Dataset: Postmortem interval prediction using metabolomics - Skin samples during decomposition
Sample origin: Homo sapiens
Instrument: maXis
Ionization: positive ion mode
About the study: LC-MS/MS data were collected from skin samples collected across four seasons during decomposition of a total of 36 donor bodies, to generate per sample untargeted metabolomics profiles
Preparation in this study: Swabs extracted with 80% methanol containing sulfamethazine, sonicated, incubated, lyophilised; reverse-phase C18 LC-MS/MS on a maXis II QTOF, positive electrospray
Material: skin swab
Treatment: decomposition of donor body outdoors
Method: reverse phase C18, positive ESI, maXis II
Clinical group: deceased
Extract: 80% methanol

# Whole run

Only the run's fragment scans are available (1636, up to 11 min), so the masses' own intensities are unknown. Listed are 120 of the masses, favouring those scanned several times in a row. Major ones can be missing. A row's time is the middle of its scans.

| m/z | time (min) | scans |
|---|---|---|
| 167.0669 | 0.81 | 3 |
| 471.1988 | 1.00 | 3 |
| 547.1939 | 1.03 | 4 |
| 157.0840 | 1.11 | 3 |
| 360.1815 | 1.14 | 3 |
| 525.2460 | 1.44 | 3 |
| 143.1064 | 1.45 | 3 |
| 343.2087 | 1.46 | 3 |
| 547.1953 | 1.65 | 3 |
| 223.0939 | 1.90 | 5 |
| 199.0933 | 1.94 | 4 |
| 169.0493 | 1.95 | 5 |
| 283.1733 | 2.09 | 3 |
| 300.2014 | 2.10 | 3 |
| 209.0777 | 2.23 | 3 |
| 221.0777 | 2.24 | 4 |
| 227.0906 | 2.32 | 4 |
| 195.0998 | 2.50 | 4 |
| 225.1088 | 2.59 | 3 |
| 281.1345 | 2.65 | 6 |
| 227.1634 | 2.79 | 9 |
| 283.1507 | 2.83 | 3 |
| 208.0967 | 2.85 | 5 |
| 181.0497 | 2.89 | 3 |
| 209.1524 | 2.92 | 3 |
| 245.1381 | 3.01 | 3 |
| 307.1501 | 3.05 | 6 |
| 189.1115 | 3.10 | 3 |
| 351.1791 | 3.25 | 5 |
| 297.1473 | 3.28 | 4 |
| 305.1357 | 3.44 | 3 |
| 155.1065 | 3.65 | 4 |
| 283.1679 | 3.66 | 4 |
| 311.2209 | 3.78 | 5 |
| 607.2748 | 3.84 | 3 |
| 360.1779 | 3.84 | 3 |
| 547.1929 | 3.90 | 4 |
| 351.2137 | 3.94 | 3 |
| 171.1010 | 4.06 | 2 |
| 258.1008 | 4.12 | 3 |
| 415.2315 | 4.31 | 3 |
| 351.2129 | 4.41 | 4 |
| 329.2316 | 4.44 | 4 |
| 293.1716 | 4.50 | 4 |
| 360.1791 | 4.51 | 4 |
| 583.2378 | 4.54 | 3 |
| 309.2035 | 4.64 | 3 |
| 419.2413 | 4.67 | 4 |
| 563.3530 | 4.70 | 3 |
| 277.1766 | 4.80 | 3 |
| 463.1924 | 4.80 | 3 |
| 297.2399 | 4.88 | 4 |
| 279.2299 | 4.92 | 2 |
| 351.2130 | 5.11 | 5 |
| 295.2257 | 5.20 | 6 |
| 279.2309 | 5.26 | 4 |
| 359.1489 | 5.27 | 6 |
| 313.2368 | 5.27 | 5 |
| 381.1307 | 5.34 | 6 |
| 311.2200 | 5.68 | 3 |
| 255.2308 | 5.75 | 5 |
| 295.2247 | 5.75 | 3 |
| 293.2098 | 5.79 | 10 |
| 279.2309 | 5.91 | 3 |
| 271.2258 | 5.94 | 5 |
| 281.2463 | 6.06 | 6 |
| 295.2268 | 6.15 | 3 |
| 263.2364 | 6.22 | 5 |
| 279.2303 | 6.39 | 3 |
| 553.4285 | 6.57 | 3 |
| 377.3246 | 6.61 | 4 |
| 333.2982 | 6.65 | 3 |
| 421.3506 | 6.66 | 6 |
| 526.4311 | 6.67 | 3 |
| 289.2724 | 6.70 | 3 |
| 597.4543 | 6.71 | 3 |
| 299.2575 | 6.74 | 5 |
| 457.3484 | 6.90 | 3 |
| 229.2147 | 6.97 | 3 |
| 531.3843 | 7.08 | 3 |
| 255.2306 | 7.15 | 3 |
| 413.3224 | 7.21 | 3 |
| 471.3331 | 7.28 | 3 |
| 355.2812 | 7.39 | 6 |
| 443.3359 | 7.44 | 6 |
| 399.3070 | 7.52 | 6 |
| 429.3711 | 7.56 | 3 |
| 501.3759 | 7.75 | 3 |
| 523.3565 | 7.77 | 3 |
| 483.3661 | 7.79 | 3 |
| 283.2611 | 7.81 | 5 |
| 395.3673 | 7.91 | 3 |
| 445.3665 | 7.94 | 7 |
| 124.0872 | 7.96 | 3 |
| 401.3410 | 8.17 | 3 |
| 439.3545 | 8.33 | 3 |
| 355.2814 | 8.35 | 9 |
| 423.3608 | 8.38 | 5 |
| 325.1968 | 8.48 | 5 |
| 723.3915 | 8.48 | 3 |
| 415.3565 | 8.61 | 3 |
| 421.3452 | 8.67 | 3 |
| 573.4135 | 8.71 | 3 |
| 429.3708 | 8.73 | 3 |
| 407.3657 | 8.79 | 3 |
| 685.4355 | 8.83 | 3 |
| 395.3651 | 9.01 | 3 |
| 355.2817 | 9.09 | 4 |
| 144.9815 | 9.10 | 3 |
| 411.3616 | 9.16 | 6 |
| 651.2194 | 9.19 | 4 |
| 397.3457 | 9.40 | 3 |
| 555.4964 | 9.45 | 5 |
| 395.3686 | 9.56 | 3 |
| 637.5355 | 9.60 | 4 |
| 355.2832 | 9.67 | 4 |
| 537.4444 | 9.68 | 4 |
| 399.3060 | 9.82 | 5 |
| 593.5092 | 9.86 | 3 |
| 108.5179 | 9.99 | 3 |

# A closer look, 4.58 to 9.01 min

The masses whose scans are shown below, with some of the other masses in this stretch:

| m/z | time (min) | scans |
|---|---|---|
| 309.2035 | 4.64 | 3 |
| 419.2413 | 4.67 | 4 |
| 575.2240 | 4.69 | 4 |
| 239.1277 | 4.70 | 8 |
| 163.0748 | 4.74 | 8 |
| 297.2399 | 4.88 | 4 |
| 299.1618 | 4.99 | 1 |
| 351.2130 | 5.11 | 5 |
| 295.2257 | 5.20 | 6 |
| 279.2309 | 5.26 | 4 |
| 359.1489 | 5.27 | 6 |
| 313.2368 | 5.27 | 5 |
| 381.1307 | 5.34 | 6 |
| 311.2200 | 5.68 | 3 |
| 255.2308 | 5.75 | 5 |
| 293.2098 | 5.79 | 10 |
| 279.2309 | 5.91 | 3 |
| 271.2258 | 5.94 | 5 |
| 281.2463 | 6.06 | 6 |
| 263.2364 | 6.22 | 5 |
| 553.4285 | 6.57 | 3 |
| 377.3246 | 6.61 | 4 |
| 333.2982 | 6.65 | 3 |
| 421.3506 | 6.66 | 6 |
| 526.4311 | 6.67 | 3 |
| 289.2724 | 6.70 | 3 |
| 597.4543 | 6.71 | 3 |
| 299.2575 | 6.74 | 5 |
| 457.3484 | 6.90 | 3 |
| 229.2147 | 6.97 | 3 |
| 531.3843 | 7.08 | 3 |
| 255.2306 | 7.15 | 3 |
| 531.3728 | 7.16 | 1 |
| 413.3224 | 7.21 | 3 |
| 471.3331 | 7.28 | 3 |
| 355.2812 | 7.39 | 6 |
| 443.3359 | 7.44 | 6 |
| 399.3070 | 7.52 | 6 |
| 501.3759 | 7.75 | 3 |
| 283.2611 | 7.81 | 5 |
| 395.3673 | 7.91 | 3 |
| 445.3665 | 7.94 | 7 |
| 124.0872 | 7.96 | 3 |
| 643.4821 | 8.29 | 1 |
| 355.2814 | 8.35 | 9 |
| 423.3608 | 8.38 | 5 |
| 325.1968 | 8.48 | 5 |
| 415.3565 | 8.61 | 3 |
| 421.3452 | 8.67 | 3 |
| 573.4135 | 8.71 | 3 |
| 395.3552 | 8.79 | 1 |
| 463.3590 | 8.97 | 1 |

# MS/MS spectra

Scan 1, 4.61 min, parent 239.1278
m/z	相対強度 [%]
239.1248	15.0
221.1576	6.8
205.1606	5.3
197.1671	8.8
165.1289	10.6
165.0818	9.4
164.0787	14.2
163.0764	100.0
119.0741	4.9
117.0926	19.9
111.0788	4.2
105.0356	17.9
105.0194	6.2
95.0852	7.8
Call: Ion C13H19O4+, likely [M+H]+ of C13H18O4; structure open. Class: Benzene and substituted derivatives. A better scan would help confirm this.
Assigned peaks:
- 95.0852: C7H11+
- 105.0194: C3H5O4+
- 111.0788: C7H11O+
- 117.0926: C6H13O2+
- 163.0764: C10H11O2+ (loss of C3H8O2)
- 165.1289: C11H17O+ (loss of C2H2O3)
Candidates for C13H18O4 [M+H]+, with the chance of each:
- 17% 1-(2-hydroxypropoxy)propan-2-yl benzoate, CC(O)COCC(C)OC(=O)c1ccccc1
- 8% 1-(1-hydroxypropan-2-yloxy)propan-2-yl benzoate, CC(CO)OCC(C)OC(=O)c1ccccc1
- 8% 2-(2-hydroxypropoxy)propyl benzoate, CC(O)COC(C)COC(=O)c1ccccc1
- 5% 3-(3-hydroxypropoxy)propyl benzoate, O=C(OCCCOCCCO)c1ccccc1
- 4% 2-(1-hydroxypropan-2-yloxy)propyl benzoate, CC(CO)OC(C)COC(=O)c1ccccc1
- 58% something else

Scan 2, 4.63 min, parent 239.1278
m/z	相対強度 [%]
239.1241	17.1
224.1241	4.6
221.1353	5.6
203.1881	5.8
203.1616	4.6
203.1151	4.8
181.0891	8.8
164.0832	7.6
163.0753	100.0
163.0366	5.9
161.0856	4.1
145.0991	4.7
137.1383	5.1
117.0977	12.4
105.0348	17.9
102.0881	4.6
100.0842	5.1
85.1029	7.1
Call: Ion C13H19O4+, likely [M+H]+ of C13H18O4; structure open. Class: Benzene and substituted derivatives. A better scan would help confirm this.
Assigned peaks:
- 85.1029: C6H13+
- 105.0348: C7H5O+
- 163.0753: C10H11O2+ (loss of C3H8O2)
Candidates for C13H18O4 [M+H]+, with the chance of each:
- 17% 1-(2-hydroxypropoxy)propan-2-yl benzoate, CC(O)COCC(C)OC(=O)c1ccccc1
- 8% 1-(1-hydroxypropan-2-yloxy)propan-2-yl benzoate, CC(CO)OCC(C)OC(=O)c1ccccc1
- 8% 2-(2-hydroxypropoxy)propyl benzoate, CC(O)COC(C)COC(=O)c1ccccc1
- 5% 3-(3-hydroxypropoxy)propyl benzoate, O=C(OCCCOCCCO)c1ccccc1
- 4% 2-(1-hydroxypropan-2-yloxy)propyl benzoate, CC(CO)OC(C)COC(=O)c1ccccc1
- 58% something else

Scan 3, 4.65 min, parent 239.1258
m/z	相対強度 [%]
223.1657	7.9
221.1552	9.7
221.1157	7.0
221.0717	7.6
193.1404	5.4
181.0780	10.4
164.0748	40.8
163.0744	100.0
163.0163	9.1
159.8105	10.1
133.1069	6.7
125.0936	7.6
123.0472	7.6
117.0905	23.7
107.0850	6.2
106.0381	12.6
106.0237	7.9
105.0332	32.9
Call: Ion C13H19O4+, likely [M+H]+ of C13H18O4; structure open. A better scan would help confirm this.
Assigned peaks:
- 105.0332: C7H5O+
- 107.0850: C8H11+
- 117.0905: C6H13O2+
- 163.0744: C10H11O2+ (loss of C3H8O2)
- 221.1157: C13H17O3+ (loss of H2O)
Candidates for C13H18O4 [M+H]+, with the chance of each:
- 31% 1-(2-hydroxypropoxy)propan-2-yl benzoate, CC(O)COCC(C)OC(=O)c1ccccc1
- 7% 1-(1-hydroxypropan-2-yloxy)propan-2-yl benzoate, CC(CO)OCC(C)OC(=O)c1ccccc1
- 62% something else

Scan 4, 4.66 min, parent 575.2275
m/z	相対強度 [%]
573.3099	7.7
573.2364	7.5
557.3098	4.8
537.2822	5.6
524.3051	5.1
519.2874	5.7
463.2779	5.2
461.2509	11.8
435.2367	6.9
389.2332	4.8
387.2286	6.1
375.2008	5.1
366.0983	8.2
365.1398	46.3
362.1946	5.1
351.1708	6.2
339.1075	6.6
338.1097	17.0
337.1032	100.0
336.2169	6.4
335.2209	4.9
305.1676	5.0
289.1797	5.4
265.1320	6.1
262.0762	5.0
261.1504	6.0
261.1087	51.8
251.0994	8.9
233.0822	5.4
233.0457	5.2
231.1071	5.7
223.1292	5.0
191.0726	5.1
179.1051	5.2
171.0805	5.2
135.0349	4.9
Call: Tentative composition C31H36NaO9+. A better scan would help confirm this.
Assigned peaks:
- 171.0805: C12H11O+
- 223.1292: C11H20NaO3+
- 233.0457: C12H9O5+
- 233.0822: C13H13O4+
- 261.1087: C13H18NaO4+
- 261.1504: C16H21O3+
- 337.1032: C18H18NaO5+

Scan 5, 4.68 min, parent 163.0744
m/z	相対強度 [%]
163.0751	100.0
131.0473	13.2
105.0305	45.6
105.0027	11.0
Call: Ion formula C10H11O2+; adduct and structure open. A better scan would help confirm this.

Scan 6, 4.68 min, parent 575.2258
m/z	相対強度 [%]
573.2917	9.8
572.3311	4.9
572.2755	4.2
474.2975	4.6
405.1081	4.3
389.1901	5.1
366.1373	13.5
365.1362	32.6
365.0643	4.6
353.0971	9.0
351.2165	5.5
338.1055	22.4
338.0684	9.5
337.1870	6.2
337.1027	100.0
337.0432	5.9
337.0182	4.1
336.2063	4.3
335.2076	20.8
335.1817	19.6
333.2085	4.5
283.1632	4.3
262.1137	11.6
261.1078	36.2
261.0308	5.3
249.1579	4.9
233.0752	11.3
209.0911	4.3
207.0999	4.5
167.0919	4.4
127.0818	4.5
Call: Tentative composition C31H36NaO9+. A better scan would help confirm this.
Assigned peaks:
- 167.0919: C6H15O5+
- 261.1078: C13H18NaO4+
- 333.2085: C20H29O4+
- 337.1027: C18H18NaO5+
- 337.1870: C15H29O8+
- 353.0971: C18H18NaO6+

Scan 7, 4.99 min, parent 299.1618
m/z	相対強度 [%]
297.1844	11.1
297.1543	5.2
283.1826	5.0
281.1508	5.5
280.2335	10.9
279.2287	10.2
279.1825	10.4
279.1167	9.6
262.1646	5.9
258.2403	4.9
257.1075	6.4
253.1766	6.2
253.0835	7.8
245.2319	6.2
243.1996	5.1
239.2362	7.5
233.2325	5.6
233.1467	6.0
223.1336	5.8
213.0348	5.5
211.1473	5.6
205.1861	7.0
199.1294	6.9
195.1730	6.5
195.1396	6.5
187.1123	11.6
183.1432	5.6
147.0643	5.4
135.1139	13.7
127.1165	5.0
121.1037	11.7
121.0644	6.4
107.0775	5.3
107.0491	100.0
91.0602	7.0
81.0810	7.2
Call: Ion C19H23O3+, likely [M+H]+ of C19H22O3; structure open. A better scan would help confirm this.
Assigned peaks:
- 107.0491: C7H7O+
- 121.0644: C8H9O+
- 187.1123: C13H15O+
- 195.1396: C12H19O2+
- 211.1473: C16H19+ (loss of C3H4O3)
- 223.1336: C13H19O3+ (loss of C6H4)
- 281.1508: C19H21O2+ (loss of H2O)

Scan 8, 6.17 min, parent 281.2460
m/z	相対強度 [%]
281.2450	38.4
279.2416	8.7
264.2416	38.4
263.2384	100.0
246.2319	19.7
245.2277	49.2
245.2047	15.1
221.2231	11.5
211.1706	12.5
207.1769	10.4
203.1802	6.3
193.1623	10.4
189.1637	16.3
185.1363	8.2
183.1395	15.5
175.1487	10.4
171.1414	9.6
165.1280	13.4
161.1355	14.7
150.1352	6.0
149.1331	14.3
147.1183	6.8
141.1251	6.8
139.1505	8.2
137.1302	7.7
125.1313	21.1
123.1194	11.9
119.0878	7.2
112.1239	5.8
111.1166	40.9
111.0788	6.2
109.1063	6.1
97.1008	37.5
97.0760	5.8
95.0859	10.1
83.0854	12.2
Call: Ion formula C18H33O2+; adduct and structure open. Class: Fatty Acyls.
Assigned peaks:
- 83.0854: C6H11+
- 95.0859: C7H11+
- 97.1008: C7H13+
- 111.0788: C7H11O+
- 111.1166: C8H15+
- 125.1313: C9H17+
- 147.1183: C11H15+
- 149.1331: C11H17+
- 165.1280: C11H17O+
- 183.1395: C11H19O2+ (loss of C7H14)
- 203.1802: C15H23+
- 211.1706: C13H23O2+ (loss of C5H10)
- 245.2277: C18H29+ (loss of 2 H2O)
- 263.2384: C18H31O+ (loss of H2O)

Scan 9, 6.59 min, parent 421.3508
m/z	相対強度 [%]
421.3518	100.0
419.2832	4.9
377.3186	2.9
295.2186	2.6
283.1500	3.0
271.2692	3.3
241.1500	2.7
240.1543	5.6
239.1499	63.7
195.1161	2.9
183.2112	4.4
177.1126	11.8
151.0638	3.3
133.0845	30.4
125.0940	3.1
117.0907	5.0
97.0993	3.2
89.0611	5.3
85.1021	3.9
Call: Ion C23H49O6+, likely [M+H]+ of C23H48O6; structure open. Class: Organooxygen compounds.
Assigned peaks:
- 85.1021: C6H13+
- 117.0907: C6H13O2+
- 183.2112: C13H27+
- 239.1499: C10H23O6+
- 421.3518: C23H49O6+ (precursor)
Candidates for C23H48O6 [M+H]+, with the chance of each:
- 46% 2-[2-[2-[2-(2-tridecoxyethoxy)ethoxy]ethoxy]ethoxy]ethanol, CCCCCCCCCCCCCOCCOCCOCCOCCOCCO
- 4% CC(C)CC(C)CC(C)CC(C)COCCOCCOCCOCCOCCO
- 3% CC(C)CC(C)CCCC(C)CCOCCOCCOCCOCCOCCO
- 47% something else

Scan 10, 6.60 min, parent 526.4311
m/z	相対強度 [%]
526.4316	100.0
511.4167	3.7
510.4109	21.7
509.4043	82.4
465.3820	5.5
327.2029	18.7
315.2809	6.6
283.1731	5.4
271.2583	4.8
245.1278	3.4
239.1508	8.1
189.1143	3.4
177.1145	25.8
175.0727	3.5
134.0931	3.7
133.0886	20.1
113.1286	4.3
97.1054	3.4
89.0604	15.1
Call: Ion formula C27H60NO8+; adduct and structure open. Class: Organooxygen compounds.
Assigned peaks:
- 239.1508: C10H23O6+
- 283.1731: C12H27O7+
- 327.2029: C14H31O8+
- 465.3820: C25H53O7+ (loss of C2H7NO)
- 509.4043: C27H57O8+ (loss of NH3)
- 526.4316: C27H60NO8+ (precursor)

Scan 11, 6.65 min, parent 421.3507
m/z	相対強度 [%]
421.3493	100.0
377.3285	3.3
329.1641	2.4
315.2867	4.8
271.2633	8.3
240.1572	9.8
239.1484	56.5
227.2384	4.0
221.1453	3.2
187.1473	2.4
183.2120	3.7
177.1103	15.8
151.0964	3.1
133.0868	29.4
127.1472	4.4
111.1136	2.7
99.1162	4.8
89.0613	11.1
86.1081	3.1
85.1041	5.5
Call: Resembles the [M+H]+ spectrum of Laureth-5 (CCCCCCCCCCCCOCCOCCOCCOCCOCCO, m/z 407.3367); the precursor differs by +CH2. Formula C23H48O6, [M+H]+. The formula is firmer than the structure.
Assigned peaks:
- 99.1162: C7H15+
- 127.1472: C9H19+
- 151.0964: C6H15O4+
- 183.2120: C13H27+
- 239.1484: C10H23O6+
- 421.3493: C23H49O6+ (precursor)

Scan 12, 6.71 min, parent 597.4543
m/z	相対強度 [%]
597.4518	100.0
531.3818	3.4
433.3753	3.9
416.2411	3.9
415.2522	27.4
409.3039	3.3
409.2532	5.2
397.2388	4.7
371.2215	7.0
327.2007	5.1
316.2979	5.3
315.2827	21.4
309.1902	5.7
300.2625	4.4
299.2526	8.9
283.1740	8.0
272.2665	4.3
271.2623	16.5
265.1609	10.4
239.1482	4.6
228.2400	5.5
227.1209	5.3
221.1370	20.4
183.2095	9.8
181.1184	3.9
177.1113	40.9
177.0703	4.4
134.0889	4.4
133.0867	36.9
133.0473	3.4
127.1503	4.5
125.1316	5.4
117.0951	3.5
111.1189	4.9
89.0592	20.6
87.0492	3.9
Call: Ion C31H65O10+, likely [M+H]+ of C31H64O10; structure open. Class: Organooxygen compounds.
Assigned peaks:
- 89.0592: C4H9O2+
- 125.1316: C9H17+
- 133.0867: C6H13O3+
- 177.0703: C14H9+
- 177.1113: C8H17O4+
- 183.2095: C13H27+
- 221.1370: C10H21O5+
- 239.1482: C10H23O6+
- 265.1609: C19H21O+
- 271.2623: C17H35O2+
- 283.1740: C12H27O7+
- 309.1902: C14H29O7+
- 327.2007: C14H31O8+
- 415.2522: C18H39O10+
- 597.4518: C31H65O10+ (precursor)
Candidates for C31H64O10 [M+H]+, with the chance of each:
- 16% CCCCCCCCCCCCCOCCOCCOCCOCCOCCOCCOCCOCCOCCO
- 5% CC(C)CCCCCCCCCCOCCOCCOCCOCCOCCOCCOCCOCCOCCO
- 79% something else

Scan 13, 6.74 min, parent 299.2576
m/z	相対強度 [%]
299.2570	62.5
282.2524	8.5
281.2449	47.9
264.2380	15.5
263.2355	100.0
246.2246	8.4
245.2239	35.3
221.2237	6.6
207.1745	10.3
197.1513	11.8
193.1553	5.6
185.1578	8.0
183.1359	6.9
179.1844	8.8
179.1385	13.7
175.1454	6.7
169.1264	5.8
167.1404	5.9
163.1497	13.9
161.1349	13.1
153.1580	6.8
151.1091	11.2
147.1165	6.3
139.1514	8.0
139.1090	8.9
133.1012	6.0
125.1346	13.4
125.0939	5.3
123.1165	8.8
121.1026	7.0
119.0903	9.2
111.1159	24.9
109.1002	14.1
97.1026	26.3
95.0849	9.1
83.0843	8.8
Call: Ion formula C18H35O3+; adduct and structure open. Class: Fatty Acyls.
Assigned peaks:
- 83.0843: C6H11+
- 95.0849: C7H11+
- 97.1026: C7H13+
- 109.1002: C8H13+
- 111.1159: C8H15+
- 121.1026: C9H13+
- 123.1165: C9H15+
- 133.1012: C10H13+
- 147.1165: C11H15+
- 163.1497: C12H19+
- 245.2239: C18H29+ (loss of 3 H2O)
- 263.2355: C18H31O+ (loss of 2 H2O)
- 281.2449: C18H33O2+ (loss of H2O)
- 299.2570: C18H35O3+ (precursor)

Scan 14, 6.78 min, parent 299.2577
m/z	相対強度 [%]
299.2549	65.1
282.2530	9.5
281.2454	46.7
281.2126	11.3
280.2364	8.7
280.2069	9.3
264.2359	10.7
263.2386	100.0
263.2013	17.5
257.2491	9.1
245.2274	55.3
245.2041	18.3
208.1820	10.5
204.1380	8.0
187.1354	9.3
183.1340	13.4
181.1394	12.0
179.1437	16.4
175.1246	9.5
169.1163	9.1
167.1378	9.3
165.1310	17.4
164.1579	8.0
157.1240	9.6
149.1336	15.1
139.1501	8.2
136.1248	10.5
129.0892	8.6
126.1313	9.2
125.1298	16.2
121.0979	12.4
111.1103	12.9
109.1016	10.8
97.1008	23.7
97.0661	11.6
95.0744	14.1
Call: Ion formula C18H35O3+; adduct and structure open.
Assigned peaks:
- 97.0661: C6H9O+
- 97.1008: C7H13+
- 109.1016: C8H13+
- 149.1336: C11H17+
- 157.1240: C9H17O2+
- 245.2274: C18H29+ (loss of 3 H2O)
- 257.2491: C16H33O2+ (loss of C2H2O)
- 263.2386: C18H31O+ (loss of 2 H2O)
- 281.2454: C18H33O2+ (loss of H2O)
- 299.2549: C18H35O3+ (precursor)
Candidates for C18H34O3 [M+H]+, with the chance of each:
- 24% FA 18:1+1O, CCCCCCCCC1OC1CCCCCCCC(=O)O
- 76% something else

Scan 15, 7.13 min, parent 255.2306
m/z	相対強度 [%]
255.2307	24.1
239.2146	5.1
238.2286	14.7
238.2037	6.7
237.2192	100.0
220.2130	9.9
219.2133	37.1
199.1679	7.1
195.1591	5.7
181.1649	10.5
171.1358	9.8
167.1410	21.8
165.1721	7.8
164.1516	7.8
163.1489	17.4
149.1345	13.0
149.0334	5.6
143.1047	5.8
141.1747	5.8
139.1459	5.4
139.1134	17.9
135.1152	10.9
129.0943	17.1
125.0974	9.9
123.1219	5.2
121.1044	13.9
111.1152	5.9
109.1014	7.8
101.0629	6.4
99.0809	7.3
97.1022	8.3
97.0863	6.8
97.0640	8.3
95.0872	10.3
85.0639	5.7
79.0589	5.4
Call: Ion formula C16H31O2+; adduct and structure open.
Assigned peaks:
- 85.0639: C5H9O+
- 95.0872: C7H11+
- 97.0640: C6H9O+
- 97.1022: C7H13+
- 99.0809: C6H11O+
- 109.1014: C8H13+
- 111.1152: C8H15+
- 125.0974: C8H13O+
- 135.1152: C10H15+
- 139.1134: C9H15O+
- 199.1679: C12H23O2+ (loss of C4H8)
- 219.2133: C16H27+ (loss of 2 H2O)
- 237.2192: C16H29O+ (loss of H2O)
- 255.2307: C16H31O2+ (precursor)

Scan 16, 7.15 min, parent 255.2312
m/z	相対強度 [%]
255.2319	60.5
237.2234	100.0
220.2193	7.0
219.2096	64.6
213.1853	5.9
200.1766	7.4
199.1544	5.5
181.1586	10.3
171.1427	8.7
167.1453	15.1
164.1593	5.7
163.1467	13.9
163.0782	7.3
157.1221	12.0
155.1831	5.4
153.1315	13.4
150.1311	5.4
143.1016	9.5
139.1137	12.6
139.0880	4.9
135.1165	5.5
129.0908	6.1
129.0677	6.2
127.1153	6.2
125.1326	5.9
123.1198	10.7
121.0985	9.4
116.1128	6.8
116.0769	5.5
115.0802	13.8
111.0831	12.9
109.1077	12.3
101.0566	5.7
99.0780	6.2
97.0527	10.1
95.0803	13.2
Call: Ion formula C16H31O2+; adduct and structure open. Class: Lactones.
Assigned peaks:
- 125.1326: C9H17+
- 129.0908: C7H13O2+
- 135.1165: C10H15+
- 157.1221: C9H17O2+ (loss of C7H14)
- 181.1586: C12H21O+ (loss of C4H10O)
- 213.1853: C13H25O2+ (loss of C3H6)
- 219.2096: C16H27+ (loss of 2 H2O)
- 237.2234: C16H29O+ (loss of H2O)
- 255.2319: C16H31O2+ (precursor)
Candidates for C16H30O2 [M+H]+, with the chance of each:
- 10% 5-Dodecyldihydro-2(3H)-furanone, CCCCCCCCCCCCC1CCC(=O)O1
- 90% something else

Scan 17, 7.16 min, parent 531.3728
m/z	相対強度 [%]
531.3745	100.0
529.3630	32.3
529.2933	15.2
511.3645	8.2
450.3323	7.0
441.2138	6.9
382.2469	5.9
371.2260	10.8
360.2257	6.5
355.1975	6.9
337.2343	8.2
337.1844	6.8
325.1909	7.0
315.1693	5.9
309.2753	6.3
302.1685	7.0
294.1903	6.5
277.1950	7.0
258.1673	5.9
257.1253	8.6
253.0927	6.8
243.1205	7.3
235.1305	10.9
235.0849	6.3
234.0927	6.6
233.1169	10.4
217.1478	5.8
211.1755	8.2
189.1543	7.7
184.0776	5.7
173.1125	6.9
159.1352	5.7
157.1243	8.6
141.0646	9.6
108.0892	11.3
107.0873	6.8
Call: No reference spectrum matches. No confident formula. Neutral losses: HF to 511.3645. By mass alone: 107.0873 C8H11+.

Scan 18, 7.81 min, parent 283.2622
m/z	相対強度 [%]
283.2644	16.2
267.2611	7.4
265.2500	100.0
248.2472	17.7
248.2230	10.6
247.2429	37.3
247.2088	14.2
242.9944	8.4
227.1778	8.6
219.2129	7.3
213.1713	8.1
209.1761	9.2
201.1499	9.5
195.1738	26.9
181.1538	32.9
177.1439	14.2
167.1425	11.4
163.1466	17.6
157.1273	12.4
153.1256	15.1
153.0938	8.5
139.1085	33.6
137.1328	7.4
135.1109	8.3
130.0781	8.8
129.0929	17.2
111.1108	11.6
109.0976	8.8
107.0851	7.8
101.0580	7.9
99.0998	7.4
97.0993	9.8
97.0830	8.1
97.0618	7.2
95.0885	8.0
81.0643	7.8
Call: Ion formula C18H35O2+; adduct and structure open.
Assigned peaks:
- 101.0580: C5H9O2+
- 107.0851: C8H11+
- 137.1328: C10H17+
- 167.1425: C11H19O+
- 195.1738: C13H23O+ (loss of C5H12O)
- 219.2129: C16H27+
- 247.2429: C18H31+ (loss of 2 H2O)
- 265.2500: C18H33O+ (loss of H2O)
- 283.2644: C18H35O2+ (precursor)

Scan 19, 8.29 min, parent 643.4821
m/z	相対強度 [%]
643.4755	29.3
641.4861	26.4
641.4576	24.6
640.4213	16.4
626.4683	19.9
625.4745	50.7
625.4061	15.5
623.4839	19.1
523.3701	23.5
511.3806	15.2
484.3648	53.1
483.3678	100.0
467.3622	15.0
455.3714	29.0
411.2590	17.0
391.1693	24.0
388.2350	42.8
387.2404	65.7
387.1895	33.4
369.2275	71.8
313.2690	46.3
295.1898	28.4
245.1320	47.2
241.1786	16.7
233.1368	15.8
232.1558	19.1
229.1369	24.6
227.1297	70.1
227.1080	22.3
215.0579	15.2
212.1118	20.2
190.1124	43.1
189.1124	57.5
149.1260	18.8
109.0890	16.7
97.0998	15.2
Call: Tentative composition C36H67O9+.
Assigned peaks:
- 97.0998: C7H13+
- 189.1124: C9H17O4+
- 227.1080: C15H15O2+
- 227.1297: C12H19O4+
- 233.1368: C11H21O5+
- 241.1786: C14H25O3+
- 245.1320: C19H17+
- 295.1898: C17H27O4+
- 369.2275: C20H33O6+
- 387.2404: C20H35O7+
- 411.2590: C19H39O9+
- 455.3714: C27H51O5+
- 467.3622: C24H51O8+
- 483.3678: C28H51O6+
- 625.4745: C36H65O8+ (loss of H2O)
- 643.4755: C36H67O9+ (precursor)

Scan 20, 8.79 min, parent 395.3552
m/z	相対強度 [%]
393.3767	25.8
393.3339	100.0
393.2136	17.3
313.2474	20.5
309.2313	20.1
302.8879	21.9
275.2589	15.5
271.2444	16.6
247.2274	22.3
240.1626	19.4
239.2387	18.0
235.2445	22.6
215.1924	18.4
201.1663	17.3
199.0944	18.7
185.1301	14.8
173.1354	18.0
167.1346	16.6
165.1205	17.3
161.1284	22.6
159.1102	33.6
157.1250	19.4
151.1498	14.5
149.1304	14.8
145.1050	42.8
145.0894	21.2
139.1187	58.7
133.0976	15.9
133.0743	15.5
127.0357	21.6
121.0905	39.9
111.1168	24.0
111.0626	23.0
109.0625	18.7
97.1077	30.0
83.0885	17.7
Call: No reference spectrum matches. No confident formula. By mass alone: 151.1498 C11H19+, 111.1168 C8H15+.

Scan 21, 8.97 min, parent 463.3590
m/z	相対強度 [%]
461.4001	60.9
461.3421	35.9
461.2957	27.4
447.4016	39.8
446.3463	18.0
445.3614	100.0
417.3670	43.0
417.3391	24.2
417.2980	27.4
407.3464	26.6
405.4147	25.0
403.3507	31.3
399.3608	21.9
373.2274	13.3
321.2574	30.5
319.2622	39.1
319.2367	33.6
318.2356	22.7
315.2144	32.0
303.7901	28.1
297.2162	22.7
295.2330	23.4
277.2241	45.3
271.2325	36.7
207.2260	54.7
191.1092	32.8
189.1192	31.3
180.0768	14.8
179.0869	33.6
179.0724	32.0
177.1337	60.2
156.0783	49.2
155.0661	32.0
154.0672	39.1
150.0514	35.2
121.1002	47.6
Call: Tentative composition C30H48NaO2+. This ion alone may not settle the call. Some main peaks are unassigned, so the spectrum may be mixed.

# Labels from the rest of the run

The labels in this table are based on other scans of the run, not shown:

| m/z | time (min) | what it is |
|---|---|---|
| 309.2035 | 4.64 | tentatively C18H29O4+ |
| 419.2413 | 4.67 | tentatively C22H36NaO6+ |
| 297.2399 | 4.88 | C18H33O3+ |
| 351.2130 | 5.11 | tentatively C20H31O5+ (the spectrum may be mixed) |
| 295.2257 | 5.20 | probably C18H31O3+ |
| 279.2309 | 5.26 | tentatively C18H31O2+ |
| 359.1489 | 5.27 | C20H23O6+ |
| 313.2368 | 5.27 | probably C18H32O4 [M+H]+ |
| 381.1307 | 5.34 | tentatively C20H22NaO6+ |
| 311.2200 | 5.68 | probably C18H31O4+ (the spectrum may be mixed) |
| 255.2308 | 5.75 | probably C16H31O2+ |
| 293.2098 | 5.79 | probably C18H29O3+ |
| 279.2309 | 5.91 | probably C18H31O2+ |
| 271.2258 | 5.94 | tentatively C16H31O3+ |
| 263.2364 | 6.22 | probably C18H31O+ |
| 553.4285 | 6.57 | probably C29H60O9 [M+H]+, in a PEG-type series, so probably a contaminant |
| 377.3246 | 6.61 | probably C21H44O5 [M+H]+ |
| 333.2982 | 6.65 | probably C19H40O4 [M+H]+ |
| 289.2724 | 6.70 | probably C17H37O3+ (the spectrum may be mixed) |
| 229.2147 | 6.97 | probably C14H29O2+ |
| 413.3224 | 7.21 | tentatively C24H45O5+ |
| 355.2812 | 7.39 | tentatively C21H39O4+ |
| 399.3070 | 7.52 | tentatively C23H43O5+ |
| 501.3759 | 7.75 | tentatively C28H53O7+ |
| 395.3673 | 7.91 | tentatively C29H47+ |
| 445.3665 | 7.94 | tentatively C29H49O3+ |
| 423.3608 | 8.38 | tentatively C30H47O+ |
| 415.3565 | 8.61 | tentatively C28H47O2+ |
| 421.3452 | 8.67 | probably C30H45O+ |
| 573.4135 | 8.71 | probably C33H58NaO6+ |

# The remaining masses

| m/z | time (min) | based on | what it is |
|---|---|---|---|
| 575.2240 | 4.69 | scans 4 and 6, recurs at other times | tentatively C31H36NaO9+ (perhaps background, or a peak's tail) |
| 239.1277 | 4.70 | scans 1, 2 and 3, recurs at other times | probably C13H18O4 [M+H]+ (perhaps background, or a peak's tail) |
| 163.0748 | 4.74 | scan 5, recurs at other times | probably C10H11O2+ (perhaps background, or a peak's tail) |
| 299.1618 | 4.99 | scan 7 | probably C19H22O3 [M+H]+ |
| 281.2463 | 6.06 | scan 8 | C18H33O2+ |
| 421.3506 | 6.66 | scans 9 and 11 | probably C23H48O6 [M+H]+ |
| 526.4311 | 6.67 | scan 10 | C27H60NO8+, in a PEG-type series, so probably a contaminant |
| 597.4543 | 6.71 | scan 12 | probably C31H64O10 [M+H]+, in a PEG-type series, so probably a contaminant |
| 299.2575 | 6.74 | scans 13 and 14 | C18H35O3+ |
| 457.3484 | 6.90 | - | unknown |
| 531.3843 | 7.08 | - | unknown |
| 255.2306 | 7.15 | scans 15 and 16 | C16H31O2+ |
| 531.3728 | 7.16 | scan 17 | unknown |
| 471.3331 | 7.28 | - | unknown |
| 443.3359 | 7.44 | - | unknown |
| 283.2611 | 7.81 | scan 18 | C18H35O2+ |
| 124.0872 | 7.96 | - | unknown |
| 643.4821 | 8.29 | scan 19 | tentatively C36H67O9+ |
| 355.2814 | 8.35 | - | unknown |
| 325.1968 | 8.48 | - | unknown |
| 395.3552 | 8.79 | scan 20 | unknown |
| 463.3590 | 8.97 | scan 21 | tentatively C30H48NaO2+ (the spectrum may be mixed) |